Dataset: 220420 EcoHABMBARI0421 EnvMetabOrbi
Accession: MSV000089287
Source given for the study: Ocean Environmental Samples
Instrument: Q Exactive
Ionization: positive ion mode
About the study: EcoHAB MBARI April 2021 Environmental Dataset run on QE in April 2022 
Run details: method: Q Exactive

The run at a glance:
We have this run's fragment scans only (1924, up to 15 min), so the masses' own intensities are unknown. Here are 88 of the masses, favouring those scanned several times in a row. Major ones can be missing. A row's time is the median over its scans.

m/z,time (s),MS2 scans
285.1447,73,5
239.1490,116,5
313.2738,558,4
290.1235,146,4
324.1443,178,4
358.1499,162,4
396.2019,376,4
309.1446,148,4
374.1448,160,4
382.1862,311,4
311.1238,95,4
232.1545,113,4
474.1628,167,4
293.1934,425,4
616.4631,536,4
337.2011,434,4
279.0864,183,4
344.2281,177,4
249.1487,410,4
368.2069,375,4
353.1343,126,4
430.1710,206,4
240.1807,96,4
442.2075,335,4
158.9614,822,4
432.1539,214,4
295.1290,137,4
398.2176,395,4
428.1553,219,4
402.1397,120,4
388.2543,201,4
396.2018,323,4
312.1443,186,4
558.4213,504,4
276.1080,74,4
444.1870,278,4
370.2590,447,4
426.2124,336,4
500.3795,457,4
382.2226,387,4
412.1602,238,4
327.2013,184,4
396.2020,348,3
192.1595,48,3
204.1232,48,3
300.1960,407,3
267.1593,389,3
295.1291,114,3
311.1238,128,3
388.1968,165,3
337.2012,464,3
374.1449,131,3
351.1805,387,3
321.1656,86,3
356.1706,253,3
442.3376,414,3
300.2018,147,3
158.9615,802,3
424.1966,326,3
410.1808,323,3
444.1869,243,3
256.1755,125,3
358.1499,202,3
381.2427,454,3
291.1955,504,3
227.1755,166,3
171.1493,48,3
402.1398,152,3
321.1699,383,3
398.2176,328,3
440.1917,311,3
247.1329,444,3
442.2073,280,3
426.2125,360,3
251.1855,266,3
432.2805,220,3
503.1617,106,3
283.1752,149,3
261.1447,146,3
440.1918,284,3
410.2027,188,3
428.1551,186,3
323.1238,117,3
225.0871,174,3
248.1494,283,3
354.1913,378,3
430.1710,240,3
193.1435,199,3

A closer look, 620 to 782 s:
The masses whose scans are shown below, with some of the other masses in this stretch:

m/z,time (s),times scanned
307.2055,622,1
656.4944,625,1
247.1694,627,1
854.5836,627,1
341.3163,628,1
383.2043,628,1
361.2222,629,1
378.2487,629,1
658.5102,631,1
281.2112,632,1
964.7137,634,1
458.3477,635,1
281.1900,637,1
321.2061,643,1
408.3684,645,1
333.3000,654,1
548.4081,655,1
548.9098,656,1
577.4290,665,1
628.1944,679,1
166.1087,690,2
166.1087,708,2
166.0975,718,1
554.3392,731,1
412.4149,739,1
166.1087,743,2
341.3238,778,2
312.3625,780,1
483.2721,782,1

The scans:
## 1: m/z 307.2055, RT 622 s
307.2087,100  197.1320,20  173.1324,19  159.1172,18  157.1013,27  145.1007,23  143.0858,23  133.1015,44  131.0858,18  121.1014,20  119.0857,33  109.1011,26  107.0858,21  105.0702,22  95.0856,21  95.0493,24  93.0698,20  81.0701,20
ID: Tentative formulas, best first: C22H27O+, score 0.81. If C22H27O+: peaks explained: 197.1320 C15H17+, 173.1324 C13H17+, 159.1172 C12H15+, 157.1013 C12H13+, 145.1007 C11H13+, 143.0858 C11H11+, 133.1015 C10H13+, 131.0858 C10H11+, 121.1014 C9H13+, 119.0857 C9H11+, 109.1011 C8H13+, 107.0858 C8H11+, 105.0702 C8H9+, 95.0856 C7H11+, 95.0493 C6H7O+, 93.0698 C7H9+, 81.0701 C6H9+.

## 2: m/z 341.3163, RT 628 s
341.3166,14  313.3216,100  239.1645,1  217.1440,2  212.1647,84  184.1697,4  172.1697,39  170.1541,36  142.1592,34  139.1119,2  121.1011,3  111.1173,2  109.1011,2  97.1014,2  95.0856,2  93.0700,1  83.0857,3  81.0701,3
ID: Ion C20H41N2O2+, likely [M+H]+ of C20H40N2O2; structure open.
Assigned peaks:
- 142.1592 = C9H20N+
- 170.1541 = C10H20NO+
- 172.1697 = C10H22NO+
- 212.1647 = C12H22NO2+
- 313.3216 = C19H41N2O+
- 341.3166 = precursor

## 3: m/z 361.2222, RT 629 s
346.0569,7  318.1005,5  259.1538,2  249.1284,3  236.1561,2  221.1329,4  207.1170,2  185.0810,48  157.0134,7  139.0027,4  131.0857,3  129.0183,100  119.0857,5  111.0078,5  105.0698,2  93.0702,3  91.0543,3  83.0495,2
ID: Tributyl citrate, CCCCOC(=O)CC(O)(CC(=O)OCCCC)C(=O)OCCCC or a close isomer (C18H32O7, [M+H]+). Likely class: Carboxylic acids and derivatives.
Possible structures for C18H32O7 [M+H]+ (probability):
- Tributyl citrate, CCCCOC(=O)CC(O)(CC(=O)OCCCC)C(=O)OCCCC (0.28)
- tris(2-methylpropyl) 2-hydroxypropane-1,2,3-tricarboxylate, CC(C)COC(=O)CC(O)(CC(=O)OCC(C)C)C(=O)OCC(C)C (0.04)
- not listed (0.68)
Assigned peaks:
- 111.0078 = C5H3O3+
- 119.0857 = C9H11+
- 129.0183 = C5H5O4+
- 157.0134 = C6H5O5+
- 185.0810 = C9H13O4+

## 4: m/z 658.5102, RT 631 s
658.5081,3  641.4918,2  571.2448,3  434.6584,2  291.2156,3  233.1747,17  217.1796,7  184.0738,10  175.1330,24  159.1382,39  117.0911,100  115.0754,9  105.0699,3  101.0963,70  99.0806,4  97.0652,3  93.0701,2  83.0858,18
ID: Ion C33H72NO11+, likely [M+NH4]+ of C33H68O11; structure open. Likely class: Organooxygen compounds.
Possible structures for C33H68O11 [M+NH4]+ (probability):
- CCCOC(C)COC(C)COC(C)COC(C)COC(C)COC(C)COC(C)COC(C)COC(C)COC(C)CO (0.16)
- CC(O)COC(C)COC(C)COC(C)COC(C)COC(C)COC(C)COC(C)COC(C)COC(C)COC(C)C (in silico) (0.12)
- not listed (0.72)
Assigned peaks:
- 83.0858 = C6H11+
- 101.0963 = C6H13O+
- 115.0754 = C6H11O2+
- 117.0911 = C6H13O2+
- 159.1382 = C9H19O2+
- 175.1330 = C9H19O3+
- 217.1796 = C12H25O3+
- 233.1747 = C12H25O4+
- 658.5081 = precursor

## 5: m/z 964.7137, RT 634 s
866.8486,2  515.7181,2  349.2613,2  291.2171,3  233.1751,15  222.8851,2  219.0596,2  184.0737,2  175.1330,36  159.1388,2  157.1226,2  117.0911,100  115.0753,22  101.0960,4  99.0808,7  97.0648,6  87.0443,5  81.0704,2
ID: Likely CC(O)COC(C)COC(C)COC(C)COC(C)COC(C)COC(C)COC(C)COC(C)COC(C)COC(C)COC(C)COC(C)COC(C)COC(C)COC(C)CO (C48H98O17, [M+NH4]+).
Possible structures for C48H98O17 [M+NH4]+ (probability):
- CC(O)COC(C)COC(C)COC(C)COC(C)COC(C)COC(C)COC(C)COC(C)COC(C)COC(C)COC(C)COC(C)COC(C)COC(C)COC(C)CO (0.75)
- not listed (0.25)
Assigned peaks:
- 87.0443 = C4H7O2+
- 97.0648 = C6H9O+
- 99.0808 = C6H11O+
- 101.0960 = C6H13O+
- 115.0753 = C6H11O2+
- 117.0911 = C6H13O2+
- 175.1330 = C9H19O3+
- 233.1751 = C12H25O4+

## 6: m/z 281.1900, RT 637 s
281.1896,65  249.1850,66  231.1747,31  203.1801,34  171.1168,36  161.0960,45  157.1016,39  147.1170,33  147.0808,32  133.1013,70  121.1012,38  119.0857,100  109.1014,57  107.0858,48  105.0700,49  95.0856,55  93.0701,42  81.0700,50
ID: Composition C20H25O+; not identified further.
Assigned peaks:
- 81.0700 = C6H9+
- 93.0701 = C7H9+
- 95.0856 = C7H11+
- 105.0700 = C8H9+
- 107.0858 = C8H11+
- 109.1014 = C8H13+
- 119.0857 = C9H11+
- 121.1012 = C9H13+
- 133.1013 = C10H13+
- 147.0808 = C10H11O+
- 147.1170 = C11H15+
- 157.1016 = C12H13+
- 161.0960 = C11H13O+
- 171.1168 = C13H15+
- 231.1747 = C16H23O+
- 281.1896 = precursor

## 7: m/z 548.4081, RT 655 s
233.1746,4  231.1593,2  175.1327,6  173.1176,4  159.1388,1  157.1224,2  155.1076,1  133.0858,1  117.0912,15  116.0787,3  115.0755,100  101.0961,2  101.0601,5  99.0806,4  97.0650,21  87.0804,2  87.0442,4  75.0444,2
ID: Tentative formulas, best first: C29H59NO6P+, score 0.49. Small ions: 117.0912 C6H13O2+, 115.0755 C6H11O2+, 97.0650 C6H9O+.

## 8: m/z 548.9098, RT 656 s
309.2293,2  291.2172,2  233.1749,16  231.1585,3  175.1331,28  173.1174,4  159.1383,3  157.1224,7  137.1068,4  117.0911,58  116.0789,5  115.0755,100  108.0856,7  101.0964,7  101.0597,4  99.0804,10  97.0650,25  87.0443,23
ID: Small ions: 157.1224 C9H17O2+, 117.0911 C6H13O2+, 115.0755 C6H11O2+, 101.0964 C6H13O+, 99.0804 C6H11O+, 97.0650 C6H9O+, 87.0443 C4H7O2+.

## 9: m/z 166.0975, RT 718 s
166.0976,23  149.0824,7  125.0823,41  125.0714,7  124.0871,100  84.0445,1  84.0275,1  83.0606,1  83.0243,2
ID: Ion C8H12N3O+, likely [M+H]+ of C8H11N3O; structure open.
Possible structures for C8H11N3O [M+H]+ (probability):
- N-(2,5-dimethylpyrimidin-4-yl)acetamide, CC(=O)Nc1nc(C)ncc1C (in silico) (0.09)
- CC(=O)Nc1cnc(C)nc1C (in silico) (0.04)
- CC(=O)Nc1nc(C)cnc1C (in silico) (0.04)
- not listed (0.83)
Assigned peaks:
- 124.0871 = C6H10N3+
- 125.0714 = C6H9N2O+
- 166.0976 = precursor

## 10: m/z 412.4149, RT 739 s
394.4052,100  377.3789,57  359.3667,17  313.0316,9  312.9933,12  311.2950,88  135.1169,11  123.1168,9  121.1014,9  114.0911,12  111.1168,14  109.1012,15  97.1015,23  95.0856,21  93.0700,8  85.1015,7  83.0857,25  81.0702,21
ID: Ion C26H54NO2+, likely [M+H]+ of C26H53NO2; structure open. Likely class: Fatty Acyls.
Assigned peaks:
- 81.0702 = C6H9+
- 83.0857 = C6H11+
- 85.1015 = C6H13+
- 93.0700 = C7H9+
- 95.0856 = C7H11+
- 97.1015 = C7H13+
- 109.1012 = C8H13+
- 111.1168 = C8H15+
- 114.0911 = C6H12NO+
- 121.1014 = C9H13+
- 123.1168 = C9H15+
- 135.1169 = C10H15+
- 311.2950 = C20H39O2+
- 359.3667 = C26H47+
- 377.3789 = C26H49O+
- 394.4052 = C26H52NO+

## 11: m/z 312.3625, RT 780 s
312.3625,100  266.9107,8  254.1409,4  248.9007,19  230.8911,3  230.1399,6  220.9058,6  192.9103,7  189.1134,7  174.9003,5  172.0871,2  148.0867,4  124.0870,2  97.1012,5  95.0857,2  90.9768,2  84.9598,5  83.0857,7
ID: Small ions: 97.1012 C7H13+, 95.0857 C7H11+, 83.0857 C6H11+.

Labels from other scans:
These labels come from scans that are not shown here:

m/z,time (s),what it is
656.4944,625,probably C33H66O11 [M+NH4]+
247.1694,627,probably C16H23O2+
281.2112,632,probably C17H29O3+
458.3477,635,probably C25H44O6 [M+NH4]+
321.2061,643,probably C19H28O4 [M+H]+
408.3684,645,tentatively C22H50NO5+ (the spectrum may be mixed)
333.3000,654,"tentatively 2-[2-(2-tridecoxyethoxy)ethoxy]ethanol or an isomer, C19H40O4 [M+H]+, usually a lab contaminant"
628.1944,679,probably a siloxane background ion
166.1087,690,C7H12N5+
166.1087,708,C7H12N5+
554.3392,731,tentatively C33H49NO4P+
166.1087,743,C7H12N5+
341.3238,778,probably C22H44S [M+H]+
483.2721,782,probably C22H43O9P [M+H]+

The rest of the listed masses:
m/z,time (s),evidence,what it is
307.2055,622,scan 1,unlabelled
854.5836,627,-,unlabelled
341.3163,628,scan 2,probably C20H40N2O2 [M+H]+
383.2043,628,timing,"probably [M+Na]+ of the molecule that gives 361.2222 (Tributyl citrate or an isomer), usually a lab contaminant"
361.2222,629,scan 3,"Tributyl citrate or an isomer, C18H32O7 [M+H]+, usually a lab contaminant"
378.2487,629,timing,"probably [M+NH4]+ of the molecule that gives 361.2222 (Tributyl citrate or an isomer), usually a lab contaminant"
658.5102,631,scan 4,probably C33H68O11 [M+NH4]+
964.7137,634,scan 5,"likely CC(O)COC(C)COC(C)COC(C)COC(C)COC(C)COC(C)COC(C)COC(C)COC(C)COC(C)COC(C)COC(C)COC(C)COC(C)COC(C)CO, C48H98O17 [M+NH4]+, usually a lab contaminant"
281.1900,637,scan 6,C20H25O+
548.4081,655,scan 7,unlabelled
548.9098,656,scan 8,unlabelled
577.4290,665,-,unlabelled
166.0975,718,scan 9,probably C8H11N3O [M+H]+
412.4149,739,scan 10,probably C26H53NO2 [M+H]+
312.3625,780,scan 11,unlabelled

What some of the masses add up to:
- At 629 s, 3 masses probably come from one molecule, Tributyl citrate or an isomer (C18H32O7), usually a lab contaminant: 361.2222 [M+H]+, 383.2043 [M+Na]+ and 378.2487 [M+NH4]+.